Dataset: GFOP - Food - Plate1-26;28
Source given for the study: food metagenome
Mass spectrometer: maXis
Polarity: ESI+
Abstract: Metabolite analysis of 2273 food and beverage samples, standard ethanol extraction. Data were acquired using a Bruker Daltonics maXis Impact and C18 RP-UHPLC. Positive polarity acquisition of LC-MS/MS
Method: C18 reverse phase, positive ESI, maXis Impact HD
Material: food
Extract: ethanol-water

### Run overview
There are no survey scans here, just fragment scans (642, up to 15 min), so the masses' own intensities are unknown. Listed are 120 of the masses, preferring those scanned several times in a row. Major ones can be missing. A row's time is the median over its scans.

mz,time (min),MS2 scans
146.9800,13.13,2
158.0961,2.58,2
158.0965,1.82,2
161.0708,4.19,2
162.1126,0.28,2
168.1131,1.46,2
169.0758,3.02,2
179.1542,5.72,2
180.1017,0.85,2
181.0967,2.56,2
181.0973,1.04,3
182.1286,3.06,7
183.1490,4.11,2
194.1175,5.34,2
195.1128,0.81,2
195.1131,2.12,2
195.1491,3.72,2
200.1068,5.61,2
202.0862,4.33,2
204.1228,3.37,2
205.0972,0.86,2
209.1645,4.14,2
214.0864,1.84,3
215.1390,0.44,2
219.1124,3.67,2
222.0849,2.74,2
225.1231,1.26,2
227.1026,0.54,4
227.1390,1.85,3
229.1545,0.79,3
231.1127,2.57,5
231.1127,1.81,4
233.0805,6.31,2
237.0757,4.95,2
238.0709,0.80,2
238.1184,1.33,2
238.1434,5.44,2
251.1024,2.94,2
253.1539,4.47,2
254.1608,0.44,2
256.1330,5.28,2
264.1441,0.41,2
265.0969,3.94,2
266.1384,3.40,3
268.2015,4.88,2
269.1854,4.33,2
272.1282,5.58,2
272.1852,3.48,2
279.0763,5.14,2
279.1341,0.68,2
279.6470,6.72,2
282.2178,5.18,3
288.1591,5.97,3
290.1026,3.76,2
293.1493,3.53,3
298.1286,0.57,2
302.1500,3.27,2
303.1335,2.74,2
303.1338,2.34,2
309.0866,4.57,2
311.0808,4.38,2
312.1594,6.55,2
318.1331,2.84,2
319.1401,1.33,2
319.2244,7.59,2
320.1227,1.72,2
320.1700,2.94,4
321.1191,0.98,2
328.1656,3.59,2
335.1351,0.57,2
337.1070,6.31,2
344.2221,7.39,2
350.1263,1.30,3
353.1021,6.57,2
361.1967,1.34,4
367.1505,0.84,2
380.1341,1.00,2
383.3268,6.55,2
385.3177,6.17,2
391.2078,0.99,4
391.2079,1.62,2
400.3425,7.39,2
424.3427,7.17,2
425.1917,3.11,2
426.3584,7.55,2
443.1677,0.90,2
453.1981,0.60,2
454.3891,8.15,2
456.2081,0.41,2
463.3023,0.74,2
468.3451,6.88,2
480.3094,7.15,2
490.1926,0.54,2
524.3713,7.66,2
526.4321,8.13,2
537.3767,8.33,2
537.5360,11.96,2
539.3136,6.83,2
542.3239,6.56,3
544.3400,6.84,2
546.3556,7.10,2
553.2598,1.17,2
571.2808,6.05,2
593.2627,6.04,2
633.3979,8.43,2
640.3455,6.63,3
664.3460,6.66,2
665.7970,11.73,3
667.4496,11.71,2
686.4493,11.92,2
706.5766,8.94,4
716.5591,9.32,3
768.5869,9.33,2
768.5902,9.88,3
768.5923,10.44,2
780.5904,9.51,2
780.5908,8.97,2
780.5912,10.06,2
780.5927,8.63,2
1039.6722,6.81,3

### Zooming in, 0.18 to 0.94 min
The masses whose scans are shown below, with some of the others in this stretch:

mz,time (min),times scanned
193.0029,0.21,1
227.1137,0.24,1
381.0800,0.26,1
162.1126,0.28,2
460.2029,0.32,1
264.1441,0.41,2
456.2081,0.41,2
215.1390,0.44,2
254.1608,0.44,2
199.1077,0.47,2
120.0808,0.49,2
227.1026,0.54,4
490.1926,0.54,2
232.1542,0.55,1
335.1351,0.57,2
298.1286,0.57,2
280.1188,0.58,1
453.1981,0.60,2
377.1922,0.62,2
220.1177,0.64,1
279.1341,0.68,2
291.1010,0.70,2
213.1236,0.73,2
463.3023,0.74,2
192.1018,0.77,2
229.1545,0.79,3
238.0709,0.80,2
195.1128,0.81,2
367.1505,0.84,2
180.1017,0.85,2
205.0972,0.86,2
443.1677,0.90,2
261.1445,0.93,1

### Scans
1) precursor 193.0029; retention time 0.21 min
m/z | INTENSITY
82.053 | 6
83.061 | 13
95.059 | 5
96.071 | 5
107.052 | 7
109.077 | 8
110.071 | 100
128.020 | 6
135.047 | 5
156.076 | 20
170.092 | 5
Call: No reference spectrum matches. No confident formula.

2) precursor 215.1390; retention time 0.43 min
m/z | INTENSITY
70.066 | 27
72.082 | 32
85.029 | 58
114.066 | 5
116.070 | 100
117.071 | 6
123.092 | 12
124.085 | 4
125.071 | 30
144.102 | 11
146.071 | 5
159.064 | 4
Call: C10H19N2O3+; most likely C10H18N2O3 as [M+H]+. No structure assigned. Confidence 0.78. Class: Carboxylic acids and derivatives.
Assigned peaks:
  m/z 70.066 C4H8N+
  m/z 85.029 C4H5O2+
  m/z 116.070 C5H10NO2+ (C5H9NO lost)
  m/z 123.092 C7H11N2+ (C3H8O3 lost)
  m/z 125.071 C6H9N2O+ (C4H10O2 lost)
  m/z 144.102 C7H14NO2+ (C3H5NO lost)

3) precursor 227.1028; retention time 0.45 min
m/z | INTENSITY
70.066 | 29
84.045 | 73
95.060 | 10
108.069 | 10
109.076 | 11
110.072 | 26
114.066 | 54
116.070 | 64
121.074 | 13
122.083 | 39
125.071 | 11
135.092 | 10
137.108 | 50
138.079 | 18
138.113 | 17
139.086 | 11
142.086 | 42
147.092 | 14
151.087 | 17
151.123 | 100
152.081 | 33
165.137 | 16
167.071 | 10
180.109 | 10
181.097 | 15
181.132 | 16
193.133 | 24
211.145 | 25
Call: C10H15N2O4+; most likely C10H14N2O4 as [M+H]+. No structure assigned. Confidence 0.77. Class: Carboxylic acids and derivatives.
Assigned peaks:
  m/z 84.045 C4H6NO+
  m/z 95.060 C5H7N2+
  m/z 108.069 C6H8N2+•
  m/z 109.076 C6H9N2+
  m/z 116.070 C5H10NO2+
  m/z 122.083 C7H10N2+•
  m/z 125.071 C6H9N2O+
  m/z 135.092 C8H11N2+ (C2H4O4 lost)
  m/z 137.108 C8H13N2+ (C2H2O4 lost)
  m/z 138.079 C7H10N2O+•
  m/z 139.086 C7H11N2O+ (C3H4O3 lost)
  m/z 142.086 C7H12NO2+ (C3H3NO2 lost)
  m/z 147.092 C9H11N2+ (CH4O4 lost)
  m/z 151.087 C8H11N2O+ (C2H4O3 lost)
  m/z 167.071 C9H11O3+ (CH4N2O lost)
  m/z 181.097 C9H13N2O2+ (CH2O2 lost)

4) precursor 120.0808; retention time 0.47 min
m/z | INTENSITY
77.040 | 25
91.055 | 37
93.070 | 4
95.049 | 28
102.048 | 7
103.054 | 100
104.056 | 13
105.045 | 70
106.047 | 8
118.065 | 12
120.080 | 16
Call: Composition C8H10N+; not identified further. May be an in-source fragment.

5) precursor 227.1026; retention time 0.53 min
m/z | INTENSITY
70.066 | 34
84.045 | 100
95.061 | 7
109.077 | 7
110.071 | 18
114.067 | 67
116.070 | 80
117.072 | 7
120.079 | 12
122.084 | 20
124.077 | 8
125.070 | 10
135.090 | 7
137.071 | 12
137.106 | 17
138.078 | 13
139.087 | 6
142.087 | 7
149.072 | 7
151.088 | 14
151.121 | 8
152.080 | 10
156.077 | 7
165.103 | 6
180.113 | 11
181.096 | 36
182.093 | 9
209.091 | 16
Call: C10H15N2O4+; most likely C10H14N2O4 as [M+H]+. No structure assigned. A better scan would help confirm this. Confidence 0.72.
Assigned peaks:
  m/z 84.045 C4H6NO+
  m/z 95.061 C5H7N2+
  m/z 109.077 C6H9N2+
  m/z 116.070 C5H10NO2+
  m/z 122.084 C7H10N2+•
  m/z 137.071 C7H9N2O+ (C3H6O3 lost)
  m/z 138.078 C7H10N2O+•
  m/z 139.087 C7H11N2O+ (C3H4O3 lost)
  m/z 142.087 C7H12NO2+ (C3H3NO2 lost)
  m/z 165.103 C9H13N2O+ (CH2O3 lost)

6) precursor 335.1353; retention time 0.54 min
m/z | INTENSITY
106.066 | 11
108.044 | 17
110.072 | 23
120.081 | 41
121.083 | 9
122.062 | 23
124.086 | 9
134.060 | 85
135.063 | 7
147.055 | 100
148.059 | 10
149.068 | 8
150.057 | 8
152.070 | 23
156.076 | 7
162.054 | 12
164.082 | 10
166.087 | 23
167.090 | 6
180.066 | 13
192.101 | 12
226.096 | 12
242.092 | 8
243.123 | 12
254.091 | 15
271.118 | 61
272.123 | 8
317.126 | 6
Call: C15H19N4O5+; most likely C15H18N4O5 as [M+H]+. No structure assigned. Confidence 0.74. Class: Carboxylic acids and derivatives.
Assigned peaks:
  m/z 106.066 C7H8N+
  m/z 108.044 C6H6NO+
  m/z 110.072 C5H8N3+
  m/z 120.081 C8H10N+
  m/z 124.086 C6H10N3+
  m/z 134.060 C8H8NO+
  m/z 147.055 C8H7N2O+
  m/z 152.070 C8H10NO2+
  m/z 162.054 C7H6N4O+•
  m/z 164.082 C8H10N3O+
  m/z 166.087 C9H12NO2+
  m/z 180.066 C9H10NO3+
  m/z 242.092 C13H12N3O2+ (C2H7NO3 lost)
  m/z 254.091 C11H14N2O5+•
  m/z 317.126 C15H17N4O4+ (H2O lost)

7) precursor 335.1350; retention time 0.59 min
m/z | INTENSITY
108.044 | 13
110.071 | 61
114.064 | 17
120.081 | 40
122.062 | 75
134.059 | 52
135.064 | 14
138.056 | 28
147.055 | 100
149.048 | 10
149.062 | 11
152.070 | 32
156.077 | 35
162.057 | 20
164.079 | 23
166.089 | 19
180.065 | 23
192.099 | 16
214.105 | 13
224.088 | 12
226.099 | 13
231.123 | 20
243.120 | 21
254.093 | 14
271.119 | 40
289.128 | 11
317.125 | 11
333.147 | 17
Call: Tentative composition C15H19N4O5+. Confidence 0.88.
Assigned peaks:
  m/z 108.044 C6H6NO+
  m/z 110.071 C5H8N3+
  m/z 120.081 C8H10N+
  m/z 134.059 C8H8NO+
  m/z 138.056 C7H8NO2+
  m/z 147.055 C8H7N2O+
  m/z 149.048 C8H7NO2+•
  m/z 156.077 C6H10N3O2+
  m/z 180.065 C9H10NO3+
  m/z 192.099 C6H14N3O4+
  m/z 254.093 C14H12N3O2+
  m/z 271.119 C14H15N4O2+ (CH2O2 + H2O lost)
  m/z 317.125 C15H17N4O4+ (H2O lost)

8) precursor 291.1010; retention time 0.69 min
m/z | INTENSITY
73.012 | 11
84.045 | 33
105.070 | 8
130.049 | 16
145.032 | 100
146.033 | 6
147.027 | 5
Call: [M+H]+ of C11H18N2O5S, probably Glutamyl-S-allylcysteine, C=CCSCC(NC(=O)CCC(N)C(=O)O)C(=O)O. Confidence 0.81. Class: Carboxylic acids and derivatives.
Candidates for C11H18N2O5S [M+H]+, with the chance of each:
  Glutamyl-S-allylcysteine, C=CCSCC(NC(=O)CCC(N)C(=O)O)C(=O)O (81%)
  none of these (19%)
Assigned peaks:
  m/z 84.045 C4H6NO+
  m/z 105.070 C8H9+
  m/z 130.049 C5H8NO3+ (piece *C(=O)CCC(N)C(=O)O)
  m/z 145.032 C6H9O2S+ (piece *C(CSCC=C)C(=O)O)
  m/z 147.027 C9H7S+

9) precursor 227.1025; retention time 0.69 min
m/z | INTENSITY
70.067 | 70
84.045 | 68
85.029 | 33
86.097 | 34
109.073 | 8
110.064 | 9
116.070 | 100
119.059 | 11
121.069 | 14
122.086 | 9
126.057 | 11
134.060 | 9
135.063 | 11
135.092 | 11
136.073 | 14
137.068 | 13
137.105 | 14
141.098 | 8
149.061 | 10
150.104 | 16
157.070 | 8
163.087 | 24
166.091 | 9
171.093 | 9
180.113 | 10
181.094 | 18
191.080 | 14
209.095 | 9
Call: C10H15N2O4+; most likely C10H14N2O4 as [M+H]+. No structure assigned. Confidence 0.71. Class: Carboxylic acids and derivatives.
Assigned peaks:
  m/z 84.045 C4H6NO+
  m/z 85.029 C4H5O2+
  m/z 86.097 C5H12N+
  m/z 116.070 C5H10NO2+
  m/z 134.060 C8H8NO+ (C2H7NO3 lost)
  m/z 135.092 C8H11N2+ (C2H4O4 lost)
  m/z 149.061 C9H9O2+ (CH6N2O2 lost)
  m/z 163.087 C9H11N2O+ (CH2O2 + H2O lost)

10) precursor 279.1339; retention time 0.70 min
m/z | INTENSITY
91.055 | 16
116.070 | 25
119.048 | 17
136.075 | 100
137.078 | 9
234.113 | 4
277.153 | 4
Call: [M+H]+ of C14H18N2O4; probably tyrosyl-proline, NC(Cc1ccc(O)cc1)C(=O)N1CCCC1C(=O)O or a near isomer. Confidence 0.89. Class: Carboxylic acids and derivatives. A better scan would help confirm this.
Assigned peaks:
  m/z 91.055 C7H7+
  m/z 116.070 C5H10NO2+
  m/z 136.075 C8H10NO+
  m/z 234.113 C13H16NO3+ (CH3NO lost)

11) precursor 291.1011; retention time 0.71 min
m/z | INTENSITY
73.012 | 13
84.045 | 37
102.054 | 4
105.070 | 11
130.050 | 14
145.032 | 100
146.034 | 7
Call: [M+H]+ of C11H18N2O5S, probably Glutamyl-S-allylcysteine, C=CCSCC(NC(=O)CCC(N)C(=O)O)C(=O)O. Confidence 0.82. Class: Carboxylic acids and derivatives.
Candidates for C11H18N2O5S [M+H]+, with the chance of each:
  Glutamyl-S-allylcysteine, C=CCSCC(NC(=O)CCC(N)C(=O)O)C(=O)O (82%)
  none of these (18%)
Assigned peaks:
  m/z 84.045 C4H6NO+
  m/z 102.054 C4H8NO2+ (piece *CCC(N)C(=O)O)
  m/z 105.070 C8H9+
  m/z 130.050 C5H8NO3+ (piece *C(=O)CCC(N)C(=O)O)
  m/z 145.032 C6H9O2S+ (piece *C(CSCC=C)C(=O)O)

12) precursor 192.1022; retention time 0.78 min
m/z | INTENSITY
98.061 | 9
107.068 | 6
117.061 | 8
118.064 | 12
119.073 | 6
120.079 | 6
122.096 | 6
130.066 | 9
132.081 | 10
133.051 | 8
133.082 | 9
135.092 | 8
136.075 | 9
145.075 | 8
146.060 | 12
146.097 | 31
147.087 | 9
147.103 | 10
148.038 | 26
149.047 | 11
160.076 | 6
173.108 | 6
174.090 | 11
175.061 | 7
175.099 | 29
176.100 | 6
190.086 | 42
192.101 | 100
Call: Composition C11H14NO2+; not identified further. This ion alone may not settle the call.

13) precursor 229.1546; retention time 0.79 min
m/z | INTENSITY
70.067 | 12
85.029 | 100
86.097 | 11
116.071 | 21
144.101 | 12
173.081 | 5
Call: Composition C11H21N2O3+; not identified further. A better scan would help confirm this. Confidence 0.96.
Assigned peaks:
  m/z 85.029 C4H5O2+
  m/z 86.097 C5H12N+
  m/z 116.071 C5H10NO2+
  m/z 144.101 C7H14NO2+ (C4H7NO lost)

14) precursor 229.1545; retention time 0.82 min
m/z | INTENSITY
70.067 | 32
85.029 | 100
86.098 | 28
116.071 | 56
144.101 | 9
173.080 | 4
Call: Composition C11H21N2O3+; not identified further. A better scan would help confirm this. Confidence 0.96.
Assigned peaks:
  m/z 85.029 C4H5O2+
  m/z 116.071 C5H10NO2+
  m/z 144.101 C7H14NO2+ (C4H7NO lost)

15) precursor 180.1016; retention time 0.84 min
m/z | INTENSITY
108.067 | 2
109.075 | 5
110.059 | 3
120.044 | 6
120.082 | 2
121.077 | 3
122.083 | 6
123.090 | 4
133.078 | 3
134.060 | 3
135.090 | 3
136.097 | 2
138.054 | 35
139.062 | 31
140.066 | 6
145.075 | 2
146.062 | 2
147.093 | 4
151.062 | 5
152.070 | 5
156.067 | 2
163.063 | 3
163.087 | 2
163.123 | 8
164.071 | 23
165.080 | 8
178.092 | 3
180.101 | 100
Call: Tentative composition C10H14NO2+. This spectrum alone may not be enough to confirm it. Confidence 0.72.
Assigned peaks:
  m/z 110.059 C6H8NO+ (C4H6O lost)
  m/z 120.044 C7H6NO+ (C3H8O lost)
  m/z 120.082 C8H10N+ (C2H4O2 lost)
  m/z 134.060 C8H8NO+ (C2H6O lost)
  m/z 138.054 C7H8NO2+ (C3H6 lost)
  m/z 139.062 C7H9NO2+•
  m/z 151.062 C8H9NO2+•
  m/z 152.070 C8H10NO2+ (C2H4 lost)
  m/z 164.071 C9H10NO2+ (CH4 lost)
  m/z 180.101 C10H14NO2+ (precursor)

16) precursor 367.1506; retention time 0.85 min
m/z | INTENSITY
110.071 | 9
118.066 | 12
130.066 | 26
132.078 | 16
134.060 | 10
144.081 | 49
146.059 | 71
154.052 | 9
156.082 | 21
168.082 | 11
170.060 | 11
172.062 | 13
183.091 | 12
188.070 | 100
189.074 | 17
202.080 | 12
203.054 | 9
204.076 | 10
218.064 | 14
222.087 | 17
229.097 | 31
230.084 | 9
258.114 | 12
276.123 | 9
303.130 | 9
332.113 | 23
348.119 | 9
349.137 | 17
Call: Tentatively 1-beta-D-Glucopyranosyl-L-tryptophan, NC(Cc1cn(C2OC(CO)C(O)C(O)C2O)c2ccccc12)C(=O)O (C17H22N2O7, [M+H]+). Confidence 0.70. Class: Nucleoside and nucleotide analogues.
Candidates for C17H22N2O7 [M+H]+, with the chance of each:
  1-beta-D-Glucopyranosyl-L-tryptophan, NC(Cc1cn(C2OC(CO)C(O)C(O)C2O)c2ccccc12)C(=O)O (70%)
  Tryptophan 2-C-mannoside, NC(Cc1c(C2OC(CO)C(O)C(O)C2O)[nH]c2ccccc12)C(=O)O (9%)
  none of these (21%)
Assigned peaks:
  m/z 118.066 C8H8N+
  m/z 130.066 C9H8N+
  m/z 134.060 C8H8NO+
  m/z 144.081 C10H10N+
  m/z 156.082 C11H10N+
  m/z 170.060 C11H8NO+
  m/z 183.091 C12H11N2+
  m/z 188.070 C11H10NO2+
  m/z 203.054 C8H11O6+
  m/z 229.097 C13H13N2O2+
  m/z 276.123 C15H18NO4+ (C2H5NO3 lost)
  m/z 332.113 C17H18NO6+ (H2O + NH3 lost)

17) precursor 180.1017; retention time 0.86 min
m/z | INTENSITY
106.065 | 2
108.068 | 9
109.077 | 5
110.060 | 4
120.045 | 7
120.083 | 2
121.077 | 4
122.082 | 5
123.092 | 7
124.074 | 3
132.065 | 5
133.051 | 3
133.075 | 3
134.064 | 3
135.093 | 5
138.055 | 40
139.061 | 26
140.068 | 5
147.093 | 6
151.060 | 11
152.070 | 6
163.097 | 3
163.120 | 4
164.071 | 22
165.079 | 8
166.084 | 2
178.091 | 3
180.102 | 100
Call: Tentative composition C10H14NO2+. This spectrum alone may not be enough to confirm it.

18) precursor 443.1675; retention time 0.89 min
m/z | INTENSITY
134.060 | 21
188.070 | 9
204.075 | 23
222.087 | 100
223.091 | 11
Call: The ion at 222.087 would be the monomer if this is a proton-bound dimer. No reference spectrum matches. No confident formula.

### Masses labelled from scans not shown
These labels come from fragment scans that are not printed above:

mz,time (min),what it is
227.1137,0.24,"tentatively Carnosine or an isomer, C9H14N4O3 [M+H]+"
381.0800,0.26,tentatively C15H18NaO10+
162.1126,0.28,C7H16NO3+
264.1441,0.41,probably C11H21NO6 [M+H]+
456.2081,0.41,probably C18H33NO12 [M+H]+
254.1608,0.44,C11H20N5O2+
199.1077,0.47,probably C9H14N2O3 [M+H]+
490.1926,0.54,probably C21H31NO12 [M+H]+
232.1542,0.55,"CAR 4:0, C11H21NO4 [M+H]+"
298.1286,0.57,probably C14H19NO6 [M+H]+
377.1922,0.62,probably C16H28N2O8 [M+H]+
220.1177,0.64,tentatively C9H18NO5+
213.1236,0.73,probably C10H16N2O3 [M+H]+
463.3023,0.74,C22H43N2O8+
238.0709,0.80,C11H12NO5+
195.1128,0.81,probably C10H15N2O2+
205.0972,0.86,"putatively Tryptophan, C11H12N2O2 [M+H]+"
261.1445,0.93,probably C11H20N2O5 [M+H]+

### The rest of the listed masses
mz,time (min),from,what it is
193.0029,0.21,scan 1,unlabelled
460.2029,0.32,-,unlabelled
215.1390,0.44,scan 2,probably C10H18N2O3 [M+H]+
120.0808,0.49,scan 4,probably C8H10N+
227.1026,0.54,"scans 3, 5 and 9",probably C10H14N2O4 [M+H]+
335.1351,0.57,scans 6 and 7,probably C15H18N4O5 [M+H]+
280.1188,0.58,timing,probably [M+H-H2O]+ of the molecule that gives 298.1286 (C14H19NO6)
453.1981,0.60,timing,probably [2M+H]+ of the molecule that gives 227.1026 (C10H14N2O4)
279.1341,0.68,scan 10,"likely tyrosyl-proline or an isomer, C14H18N2O4 [M+H]+"
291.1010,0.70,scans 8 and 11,"likely Glutamyl-S-allylcysteine, C11H18N2O5S [M+H]+"
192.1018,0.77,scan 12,probably C11H14NO2+
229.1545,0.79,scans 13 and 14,probably C11H21N2O3+
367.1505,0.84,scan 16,"tentatively 1-beta-D-Glucopyranosyl-L-tryptophan, C17H22N2O7 [M+H]+"
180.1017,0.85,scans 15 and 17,tentatively C10H14NO2+
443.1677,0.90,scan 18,unlabelled

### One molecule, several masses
- At 0.54 min, 2 masses probably come from one molecule, C10H14N2O4: 227.1026 [M+H]+ and 453.1981 [2M+H]+.
- At 0.57 min, 2 masses probably come from one molecule, C14H19NO6: 298.1286 [M+H]+ and 280.1188 [M+H-H2O]+.